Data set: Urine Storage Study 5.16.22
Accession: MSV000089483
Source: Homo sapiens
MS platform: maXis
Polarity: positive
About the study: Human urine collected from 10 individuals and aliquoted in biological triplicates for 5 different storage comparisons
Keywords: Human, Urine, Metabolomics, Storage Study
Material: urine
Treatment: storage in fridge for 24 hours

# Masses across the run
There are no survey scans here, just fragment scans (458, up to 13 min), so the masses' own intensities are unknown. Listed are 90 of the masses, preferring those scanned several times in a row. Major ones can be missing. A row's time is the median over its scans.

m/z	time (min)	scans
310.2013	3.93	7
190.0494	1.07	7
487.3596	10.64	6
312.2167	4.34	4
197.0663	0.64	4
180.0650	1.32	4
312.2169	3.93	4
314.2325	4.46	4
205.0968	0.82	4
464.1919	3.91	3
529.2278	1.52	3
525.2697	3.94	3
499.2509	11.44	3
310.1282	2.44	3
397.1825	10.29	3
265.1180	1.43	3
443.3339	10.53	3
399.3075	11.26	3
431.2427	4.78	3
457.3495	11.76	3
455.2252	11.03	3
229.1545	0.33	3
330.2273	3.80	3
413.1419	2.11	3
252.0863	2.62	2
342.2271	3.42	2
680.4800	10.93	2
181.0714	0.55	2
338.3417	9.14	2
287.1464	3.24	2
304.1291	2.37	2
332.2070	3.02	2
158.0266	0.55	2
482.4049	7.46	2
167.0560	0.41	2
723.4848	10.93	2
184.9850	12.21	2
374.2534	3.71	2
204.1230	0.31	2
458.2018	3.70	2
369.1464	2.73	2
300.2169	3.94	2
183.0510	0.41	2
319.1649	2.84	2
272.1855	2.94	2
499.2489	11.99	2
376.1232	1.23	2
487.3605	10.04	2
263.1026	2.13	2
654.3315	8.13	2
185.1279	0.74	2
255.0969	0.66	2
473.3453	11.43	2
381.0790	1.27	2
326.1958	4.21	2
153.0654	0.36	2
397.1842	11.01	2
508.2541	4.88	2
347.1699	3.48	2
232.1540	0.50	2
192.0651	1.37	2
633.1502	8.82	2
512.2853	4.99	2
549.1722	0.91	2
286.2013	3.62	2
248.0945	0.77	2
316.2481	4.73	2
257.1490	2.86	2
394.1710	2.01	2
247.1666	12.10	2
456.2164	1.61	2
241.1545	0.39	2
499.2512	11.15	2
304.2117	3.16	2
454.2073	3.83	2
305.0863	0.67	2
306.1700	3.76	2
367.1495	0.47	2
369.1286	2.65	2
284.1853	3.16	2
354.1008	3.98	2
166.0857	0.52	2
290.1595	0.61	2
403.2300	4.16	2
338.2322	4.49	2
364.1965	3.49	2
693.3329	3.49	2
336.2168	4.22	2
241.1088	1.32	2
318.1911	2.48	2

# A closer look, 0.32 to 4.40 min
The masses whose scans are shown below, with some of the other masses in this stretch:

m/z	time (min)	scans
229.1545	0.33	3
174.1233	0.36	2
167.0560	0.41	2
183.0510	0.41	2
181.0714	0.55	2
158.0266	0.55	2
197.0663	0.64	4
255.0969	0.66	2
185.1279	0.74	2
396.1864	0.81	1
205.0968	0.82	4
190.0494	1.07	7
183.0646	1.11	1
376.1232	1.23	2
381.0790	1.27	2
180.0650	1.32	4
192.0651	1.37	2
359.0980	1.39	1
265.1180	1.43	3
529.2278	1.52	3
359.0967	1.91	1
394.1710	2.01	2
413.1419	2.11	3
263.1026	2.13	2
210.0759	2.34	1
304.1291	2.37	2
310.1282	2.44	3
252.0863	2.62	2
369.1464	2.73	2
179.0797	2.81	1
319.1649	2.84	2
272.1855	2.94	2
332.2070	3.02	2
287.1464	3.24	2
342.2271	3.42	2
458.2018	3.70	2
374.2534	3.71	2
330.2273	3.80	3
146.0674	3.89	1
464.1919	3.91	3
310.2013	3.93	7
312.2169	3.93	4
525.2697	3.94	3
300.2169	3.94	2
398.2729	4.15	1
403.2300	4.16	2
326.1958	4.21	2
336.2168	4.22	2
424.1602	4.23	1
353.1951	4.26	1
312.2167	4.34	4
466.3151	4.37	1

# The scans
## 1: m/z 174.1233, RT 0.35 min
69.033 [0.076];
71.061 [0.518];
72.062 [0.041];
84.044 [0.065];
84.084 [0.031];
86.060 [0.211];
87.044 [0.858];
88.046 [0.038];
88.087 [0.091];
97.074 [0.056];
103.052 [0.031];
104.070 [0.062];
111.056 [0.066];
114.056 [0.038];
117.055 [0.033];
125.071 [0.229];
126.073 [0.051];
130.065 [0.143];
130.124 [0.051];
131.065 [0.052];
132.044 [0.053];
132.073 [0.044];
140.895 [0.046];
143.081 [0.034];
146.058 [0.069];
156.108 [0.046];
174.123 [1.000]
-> Likely formula C7H15N3O2 ([M+H]+, ion C7H16N3O2+). (p = 0.97). Class: Carboxylic acids and derivatives.
Peak formulas, by exact mass:
  69.033 C4H5O+
  71.061 C3H7N2+
  84.044 C4H6NO+ (loss of C3H10N2O)
  86.060 C4H8NO+ (loss of C3H8N2O)
  87.044 C4H7O2+ (loss of C3H9N3)
  88.087 C3H10N3+ (loss of C4H6O2)
  104.070 C4H10NO2+ (loss of C3H6N2)
  125.071 C6H9N2O+
  174.123 C7H16N3O2+ (precursor)

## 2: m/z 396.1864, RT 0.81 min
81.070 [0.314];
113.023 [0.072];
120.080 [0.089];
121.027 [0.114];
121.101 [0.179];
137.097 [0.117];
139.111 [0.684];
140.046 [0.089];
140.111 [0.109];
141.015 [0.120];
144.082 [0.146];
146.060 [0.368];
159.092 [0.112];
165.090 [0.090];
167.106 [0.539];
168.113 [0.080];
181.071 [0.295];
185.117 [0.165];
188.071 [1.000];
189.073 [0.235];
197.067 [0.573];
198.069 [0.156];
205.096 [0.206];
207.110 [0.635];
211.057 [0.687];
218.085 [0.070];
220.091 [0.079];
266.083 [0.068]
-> Ion formula C16H30NO10+; adduct and structure open. (p = 0.93).
Peak formulas, by exact mass:
  81.070 C6H9+
  113.023 C5H5O3+
  121.027 C7H5O2+
  121.101 C9H13+
  139.111 C9H15O+
  165.090 C10H13O2+
  167.106 C10H15O2+
  181.071 C6H13O6+
  185.117 C10H17O3+
  188.071 C11H10NO2+
  197.067 C9H11NO4+•

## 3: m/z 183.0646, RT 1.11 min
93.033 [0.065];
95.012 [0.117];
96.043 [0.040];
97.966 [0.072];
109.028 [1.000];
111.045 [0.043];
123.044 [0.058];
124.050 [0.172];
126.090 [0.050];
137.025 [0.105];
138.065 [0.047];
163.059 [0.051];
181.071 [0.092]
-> Likely formula C9H10O4 ([M+H]+, ion C9H11O4+). (p = 0.96).
Peak formulas, by exact mass:
  93.033 C6H5O+ (loss of C3H6O3)
  95.012 C5H3O2+ (loss of C4H8O2)
  109.028 C6H5O2+ (loss of C3H6O2)
  123.044 C7H7O2+ (loss of C2H4O2)
Possible structures for C9H10O4 [M+H]+ (probability):
  Ethyl 3,4-dihydroxybenzoate, CCOC(=O)c1ccc(O)c(O)c1 0.23
  ethyl 3-(furan-2-yl)-2-hydroxyprop-2-enoate, CCOC(=O)C(O)=Cc1ccco1 0.05
  Methyl vanillate, COC(=O)c1ccc(O)c(OC)c1 0.04
  not listed 0.68

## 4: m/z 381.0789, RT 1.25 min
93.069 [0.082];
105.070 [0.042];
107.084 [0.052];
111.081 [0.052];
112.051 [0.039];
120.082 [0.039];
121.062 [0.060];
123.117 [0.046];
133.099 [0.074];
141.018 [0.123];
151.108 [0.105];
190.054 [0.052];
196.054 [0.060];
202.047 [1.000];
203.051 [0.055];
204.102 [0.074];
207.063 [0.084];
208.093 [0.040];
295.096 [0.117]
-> Likely formula C15H18O10 ([M+Na]+, ion C15H18NaO10+). This ion alone may not settle the call. (p = 0.93).
Peak formulas, by exact mass:
  93.069 C7H9+
  105.070 C8H9+
  111.081 C7H11O+
  121.062 C6H10NaO+
  141.018 C6H5O4+
  202.047 C8H10O6+•
  207.063 C11H11O4+

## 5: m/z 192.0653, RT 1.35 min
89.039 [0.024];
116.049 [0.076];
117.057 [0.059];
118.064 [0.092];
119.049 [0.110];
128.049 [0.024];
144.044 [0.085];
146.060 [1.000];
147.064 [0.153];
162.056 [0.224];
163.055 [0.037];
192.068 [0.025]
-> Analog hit: 1-Methylindole-3-carboxylic acid | Cn1cc(C(=O)O)c2ccccc21 | [M+H]+ | delta +15.9949 | +O. So [M+H]+ of C10H9NO3. Suggests an extra oxygen (hydroxylated or oxidized form). Treat the relationship as a lead only.
Peak formulas, by exact mass:
  116.049 C8H6N+ (loss of C2H4O3)
  118.064 C8H8N+ (loss of C2H2O3)
  128.049 C9H6N+ (loss of CH2O2 + H2O)
  144.044 C9H6NO+ (loss of CH4O2)
  146.060 C9H8NO+ (loss of CH2O2)

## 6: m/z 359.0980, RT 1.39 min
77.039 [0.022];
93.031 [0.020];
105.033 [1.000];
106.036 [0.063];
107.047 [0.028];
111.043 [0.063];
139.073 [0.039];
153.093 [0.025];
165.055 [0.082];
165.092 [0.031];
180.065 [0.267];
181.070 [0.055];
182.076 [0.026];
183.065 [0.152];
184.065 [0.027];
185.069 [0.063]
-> Ion formula probably C15H19O10+. (p = 0.53).
Peak formulas, by exact mass:
  105.033 C7H5O+
  111.043 C6H7O2+
  165.055 C9H9O3+
  183.065 C9H11O4+

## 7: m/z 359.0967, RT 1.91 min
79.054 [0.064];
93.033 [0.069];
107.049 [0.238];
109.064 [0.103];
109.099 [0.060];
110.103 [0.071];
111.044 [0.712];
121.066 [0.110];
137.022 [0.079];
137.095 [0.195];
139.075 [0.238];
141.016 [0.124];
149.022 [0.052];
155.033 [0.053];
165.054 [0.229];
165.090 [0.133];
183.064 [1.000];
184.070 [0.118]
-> Likely formula C15H18O10 ([M+H]+, ion C15H19O10+). (p = 0.96). Class: Tannins.
Peak formulas, by exact mass:
  79.054 C6H7+
  93.033 C6H5O+
  107.049 C7H7O+
  109.064 C7H9O+
  111.044 C6H7O2+
  137.022 C7H5O3+
  137.095 C9H13O+
  139.075 C8H11O2+
  155.033 C7H7O4+
  165.054 C9H9O3+
  165.090 C10H13O2+
  183.064 C9H11O4+

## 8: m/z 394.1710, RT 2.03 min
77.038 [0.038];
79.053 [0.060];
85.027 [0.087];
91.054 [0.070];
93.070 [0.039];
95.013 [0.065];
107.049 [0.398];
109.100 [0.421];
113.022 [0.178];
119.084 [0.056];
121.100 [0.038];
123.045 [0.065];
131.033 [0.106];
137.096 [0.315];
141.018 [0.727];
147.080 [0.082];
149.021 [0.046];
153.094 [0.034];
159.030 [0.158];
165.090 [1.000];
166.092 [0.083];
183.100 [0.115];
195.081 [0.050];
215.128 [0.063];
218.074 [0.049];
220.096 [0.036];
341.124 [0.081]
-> Likely formula C16H24O10 ([M+NH4]+, ion C16H28NO10+). (p = 0.99).
Peak formulas, by exact mass:
  79.053 C6H7+
  85.027 C4H5O2+
  91.054 C7H7+
  95.013 C5H3O2+
  107.049 C7H7O+
  109.100 C8H13+
  113.022 C5H5O3+
  119.084 C9H11+
  131.033 C5H7O4+
  137.096 C9H13O+
  141.018 C6H5O4+
  147.080 C10H11O+
  165.090 C10H13O2+
  183.100 C10H15O3+
  215.128 C11H19O4+

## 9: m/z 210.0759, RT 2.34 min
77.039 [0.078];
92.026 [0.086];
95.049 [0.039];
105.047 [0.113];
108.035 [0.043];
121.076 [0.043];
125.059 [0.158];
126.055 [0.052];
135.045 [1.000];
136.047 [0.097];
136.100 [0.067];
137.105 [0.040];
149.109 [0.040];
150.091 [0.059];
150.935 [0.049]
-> Ion formula probably C10H12NO4+. This ion alone may not settle the call.

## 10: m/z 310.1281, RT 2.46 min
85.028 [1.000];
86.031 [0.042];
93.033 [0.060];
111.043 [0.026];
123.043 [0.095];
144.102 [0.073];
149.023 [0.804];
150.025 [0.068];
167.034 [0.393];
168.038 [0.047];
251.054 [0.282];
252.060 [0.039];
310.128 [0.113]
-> Ion formula C15H20NO6+; adduct and structure open. (p = 0.94).
Peak formulas, by exact mass:
  85.028 C4H5O2+
  93.033 C6H5O+
  123.043 C7H7O2+
  144.102 C7H14NO2+
  149.023 C8H5O3+
  167.034 C8H7O4+
  251.054 C12H11O6+ (loss of C3H9N)
  310.128 C15H20NO6+ (precursor)

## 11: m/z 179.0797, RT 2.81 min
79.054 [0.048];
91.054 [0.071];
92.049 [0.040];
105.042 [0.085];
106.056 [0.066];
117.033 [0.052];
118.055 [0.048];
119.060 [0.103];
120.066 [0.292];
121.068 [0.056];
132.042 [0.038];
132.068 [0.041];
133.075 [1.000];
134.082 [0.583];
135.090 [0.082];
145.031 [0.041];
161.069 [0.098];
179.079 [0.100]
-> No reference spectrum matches. No formula scored well. Small ions: 133.075 C8H9N2+, 119.060 C7H7N2+, 91.054 C7H7+.

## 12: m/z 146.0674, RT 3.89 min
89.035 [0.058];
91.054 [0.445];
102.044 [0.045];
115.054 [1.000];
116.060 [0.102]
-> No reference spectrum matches. No formula scored well.

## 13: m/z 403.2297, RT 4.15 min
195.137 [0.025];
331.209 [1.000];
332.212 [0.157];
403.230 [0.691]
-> Likely formula C18H36O8 ([M+Na]+, ion C18H36NaO8+). (p = 0.85)

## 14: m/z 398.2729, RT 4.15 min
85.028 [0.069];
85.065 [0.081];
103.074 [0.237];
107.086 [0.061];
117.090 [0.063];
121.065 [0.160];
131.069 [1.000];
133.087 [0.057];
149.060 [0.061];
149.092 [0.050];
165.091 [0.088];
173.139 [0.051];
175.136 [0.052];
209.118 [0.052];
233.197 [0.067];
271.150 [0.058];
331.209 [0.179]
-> Elutes with scan 13, and the two masses fit one molecule, C18H36O8, as [M+Na]+ there and [M+NH4]+ here. The ion is then C18H40NO8+.
Peak formulas, by exact mass:
  85.028 C4H5O2+
  85.065 C5H9O+
  107.086 C8H11+
  117.090 C6H13O2+
  121.065 C8H9O+
  131.069 C6H11O3+
  149.060 C9H9O2+
  165.091 C10H13O2+
  331.209 C17H31O6+

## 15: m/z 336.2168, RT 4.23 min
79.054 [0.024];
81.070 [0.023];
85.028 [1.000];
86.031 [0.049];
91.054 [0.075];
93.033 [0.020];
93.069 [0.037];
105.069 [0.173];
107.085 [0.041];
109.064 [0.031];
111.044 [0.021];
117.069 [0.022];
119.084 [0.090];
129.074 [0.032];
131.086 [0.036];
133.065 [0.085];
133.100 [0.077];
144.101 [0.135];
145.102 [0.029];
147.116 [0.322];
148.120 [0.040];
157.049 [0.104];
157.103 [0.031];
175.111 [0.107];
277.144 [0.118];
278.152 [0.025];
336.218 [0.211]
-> Tentatively the lipid CAR 12:4 (C19H29NO4, [M+H]+). (p = 0.63).
Peak formulas, by exact mass:
  85.028 C4H5O2+
  91.054 C7H7+
  105.069 C8H9+
  107.085 C8H11+
  119.084 C9H11+
  133.065 C9H9O+
  133.100 C10H13+
  144.101 C7H14NO2+
  147.116 C11H15+
  157.049 C7H9O4+
  175.111 C12H15O+
  277.144 C16H21O4+ (loss of C3H9N)
  336.218 C19H30NO4+ (precursor)

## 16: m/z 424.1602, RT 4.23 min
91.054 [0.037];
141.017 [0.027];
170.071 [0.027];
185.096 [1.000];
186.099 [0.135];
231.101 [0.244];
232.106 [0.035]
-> [M+NH4]+ of C20H22O9; a weak lead is Naproxen Glucuronide, COc1ccc2cc(C(C)C(=O)OC3OC(C(=O)O)C(O)C(O)C3O)ccc2c1 or something close to it. (p = 0.68). Class: Organooxygen compounds.
Peak formulas, by exact mass:
  185.096 C13H13O+
  231.101 C14H15O3+

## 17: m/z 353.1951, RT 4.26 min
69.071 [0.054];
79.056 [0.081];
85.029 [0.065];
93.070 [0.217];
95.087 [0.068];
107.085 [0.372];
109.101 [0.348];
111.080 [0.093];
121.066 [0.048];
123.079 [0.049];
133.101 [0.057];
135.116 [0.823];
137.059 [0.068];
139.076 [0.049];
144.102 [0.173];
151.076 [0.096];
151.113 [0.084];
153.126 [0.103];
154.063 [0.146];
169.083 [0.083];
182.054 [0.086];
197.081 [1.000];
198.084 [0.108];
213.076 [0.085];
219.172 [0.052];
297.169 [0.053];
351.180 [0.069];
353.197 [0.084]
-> Likely formula C19H28O6 ([M+H]+, ion C19H29O6+). (p = 0.81).
Peak formulas, by exact mass:
  69.071 C5H9+
  85.029 C4H5O2+
  93.070 C7H9+
  107.085 C8H11+
  109.101 C8H13+
  111.080 C7H11O+
  133.101 C10H13+
  135.116 C10H15+
  137.059 C8H9O2+
  139.076 C8H11O2+
  151.076 C9H11O2+
  153.126 C10H17O+
  154.063 C8H10O3+•
  297.169 C16H25O5+ (loss of C3H4O)
  353.197 C19H29O6+ (precursor)
Possible structures for C19H28O6 [M+H]+ (probability):
  COC1=C(OC)C(=O)C(CCCCCCCCCC(=O)O)=C(C)C1=O 0.15
  not listed 0.85

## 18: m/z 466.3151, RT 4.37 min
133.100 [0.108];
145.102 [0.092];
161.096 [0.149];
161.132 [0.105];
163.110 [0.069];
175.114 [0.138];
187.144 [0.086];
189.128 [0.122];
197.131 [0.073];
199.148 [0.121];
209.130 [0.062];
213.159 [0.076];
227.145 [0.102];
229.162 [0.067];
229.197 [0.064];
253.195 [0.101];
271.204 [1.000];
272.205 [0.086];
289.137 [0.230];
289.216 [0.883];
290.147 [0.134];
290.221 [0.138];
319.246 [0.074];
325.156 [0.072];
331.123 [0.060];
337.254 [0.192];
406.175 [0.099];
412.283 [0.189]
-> Ion formula probably C26H44NO6+. (p = 0.76).
Peak formulas, by exact mass:
  133.100 C10H13+
  161.096 C11H13O+
  161.132 C12H17+
  189.128 C13H17O+
  197.131 C15H17+
  199.148 C15H19+
  209.130 C16H17+
  253.195 C19H25+
  271.204 C19H27O+
  289.216 C19H29O2+
  319.246 C17H35O5+
  412.283 C26H38NO3+ (loss of 3 H2O)

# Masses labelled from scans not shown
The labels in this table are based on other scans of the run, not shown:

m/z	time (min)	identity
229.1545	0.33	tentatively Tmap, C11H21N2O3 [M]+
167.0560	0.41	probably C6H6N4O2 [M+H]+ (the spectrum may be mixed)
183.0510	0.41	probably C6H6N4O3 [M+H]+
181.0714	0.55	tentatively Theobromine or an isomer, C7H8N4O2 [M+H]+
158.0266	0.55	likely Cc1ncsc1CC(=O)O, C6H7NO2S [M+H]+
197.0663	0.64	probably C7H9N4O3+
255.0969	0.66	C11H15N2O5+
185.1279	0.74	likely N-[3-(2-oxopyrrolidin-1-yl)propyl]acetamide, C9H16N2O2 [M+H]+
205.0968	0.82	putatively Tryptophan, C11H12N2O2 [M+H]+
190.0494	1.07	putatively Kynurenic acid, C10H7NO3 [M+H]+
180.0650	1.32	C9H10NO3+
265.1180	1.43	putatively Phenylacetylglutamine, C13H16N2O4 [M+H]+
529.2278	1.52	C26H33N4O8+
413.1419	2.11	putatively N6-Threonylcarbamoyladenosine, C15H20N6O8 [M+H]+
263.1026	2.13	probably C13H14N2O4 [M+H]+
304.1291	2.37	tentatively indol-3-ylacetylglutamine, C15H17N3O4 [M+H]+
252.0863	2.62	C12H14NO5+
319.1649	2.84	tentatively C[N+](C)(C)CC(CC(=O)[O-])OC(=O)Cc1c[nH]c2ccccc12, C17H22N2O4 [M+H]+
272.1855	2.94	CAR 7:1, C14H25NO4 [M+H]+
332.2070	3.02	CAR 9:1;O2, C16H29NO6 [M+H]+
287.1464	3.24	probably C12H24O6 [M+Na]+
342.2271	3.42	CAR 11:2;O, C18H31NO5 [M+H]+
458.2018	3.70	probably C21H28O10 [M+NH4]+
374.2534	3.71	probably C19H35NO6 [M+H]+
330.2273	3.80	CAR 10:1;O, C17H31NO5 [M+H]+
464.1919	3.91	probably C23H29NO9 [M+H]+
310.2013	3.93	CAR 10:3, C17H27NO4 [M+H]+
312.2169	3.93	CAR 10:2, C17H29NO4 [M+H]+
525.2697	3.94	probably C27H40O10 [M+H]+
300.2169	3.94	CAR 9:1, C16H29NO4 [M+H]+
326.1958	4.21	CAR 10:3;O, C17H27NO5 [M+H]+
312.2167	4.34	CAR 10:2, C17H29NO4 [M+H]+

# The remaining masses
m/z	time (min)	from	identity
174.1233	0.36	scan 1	probably C7H15N3O2 [M+H]+
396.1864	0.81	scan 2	C16H30NO10+
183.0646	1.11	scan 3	probably C9H10O4 [M+H]+
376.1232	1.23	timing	probably [M+NH4]+ of the molecule that gives 381.0790 (C15H18O10)
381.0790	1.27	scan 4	probably C15H18O10 [M+Na]+
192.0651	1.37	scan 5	probably C10H9NO3 [M+H]+
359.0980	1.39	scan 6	tentatively C15H19O10+
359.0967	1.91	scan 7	probably C15H18O10 [M+H]+
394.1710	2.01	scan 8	probably C16H24O10 [M+NH4]+
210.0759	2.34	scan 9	tentatively C10H12NO4+
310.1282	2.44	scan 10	C15H20NO6+
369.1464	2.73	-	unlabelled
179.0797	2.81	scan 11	unlabelled
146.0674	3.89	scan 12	unlabelled
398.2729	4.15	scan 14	probably C18H36O8 [M+NH4]+
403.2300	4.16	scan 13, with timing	probably [M+Na]+ of the molecule that gives 398.2729 (C18H36O8)
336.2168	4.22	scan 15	tentatively CAR 12:4, C19H29NO4 [M+H]+
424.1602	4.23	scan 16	tentatively Naproxen Glucuronide or an isomer, C20H22O9 [M+NH4]+
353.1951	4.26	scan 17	probably C19H28O6 [M+H]+
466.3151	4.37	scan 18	tentatively C26H44NO6+

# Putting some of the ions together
- At 1.27 min, 2 masses probably come from one molecule, C15H18O10: 381.0790 [M+Na]+ and 376.1232 [M+NH4]+.
- At 4.15 min, 2 masses probably come from one molecule, C18H36O8: 398.2729 [M+NH4]+ and 403.2300 [M+Na]+.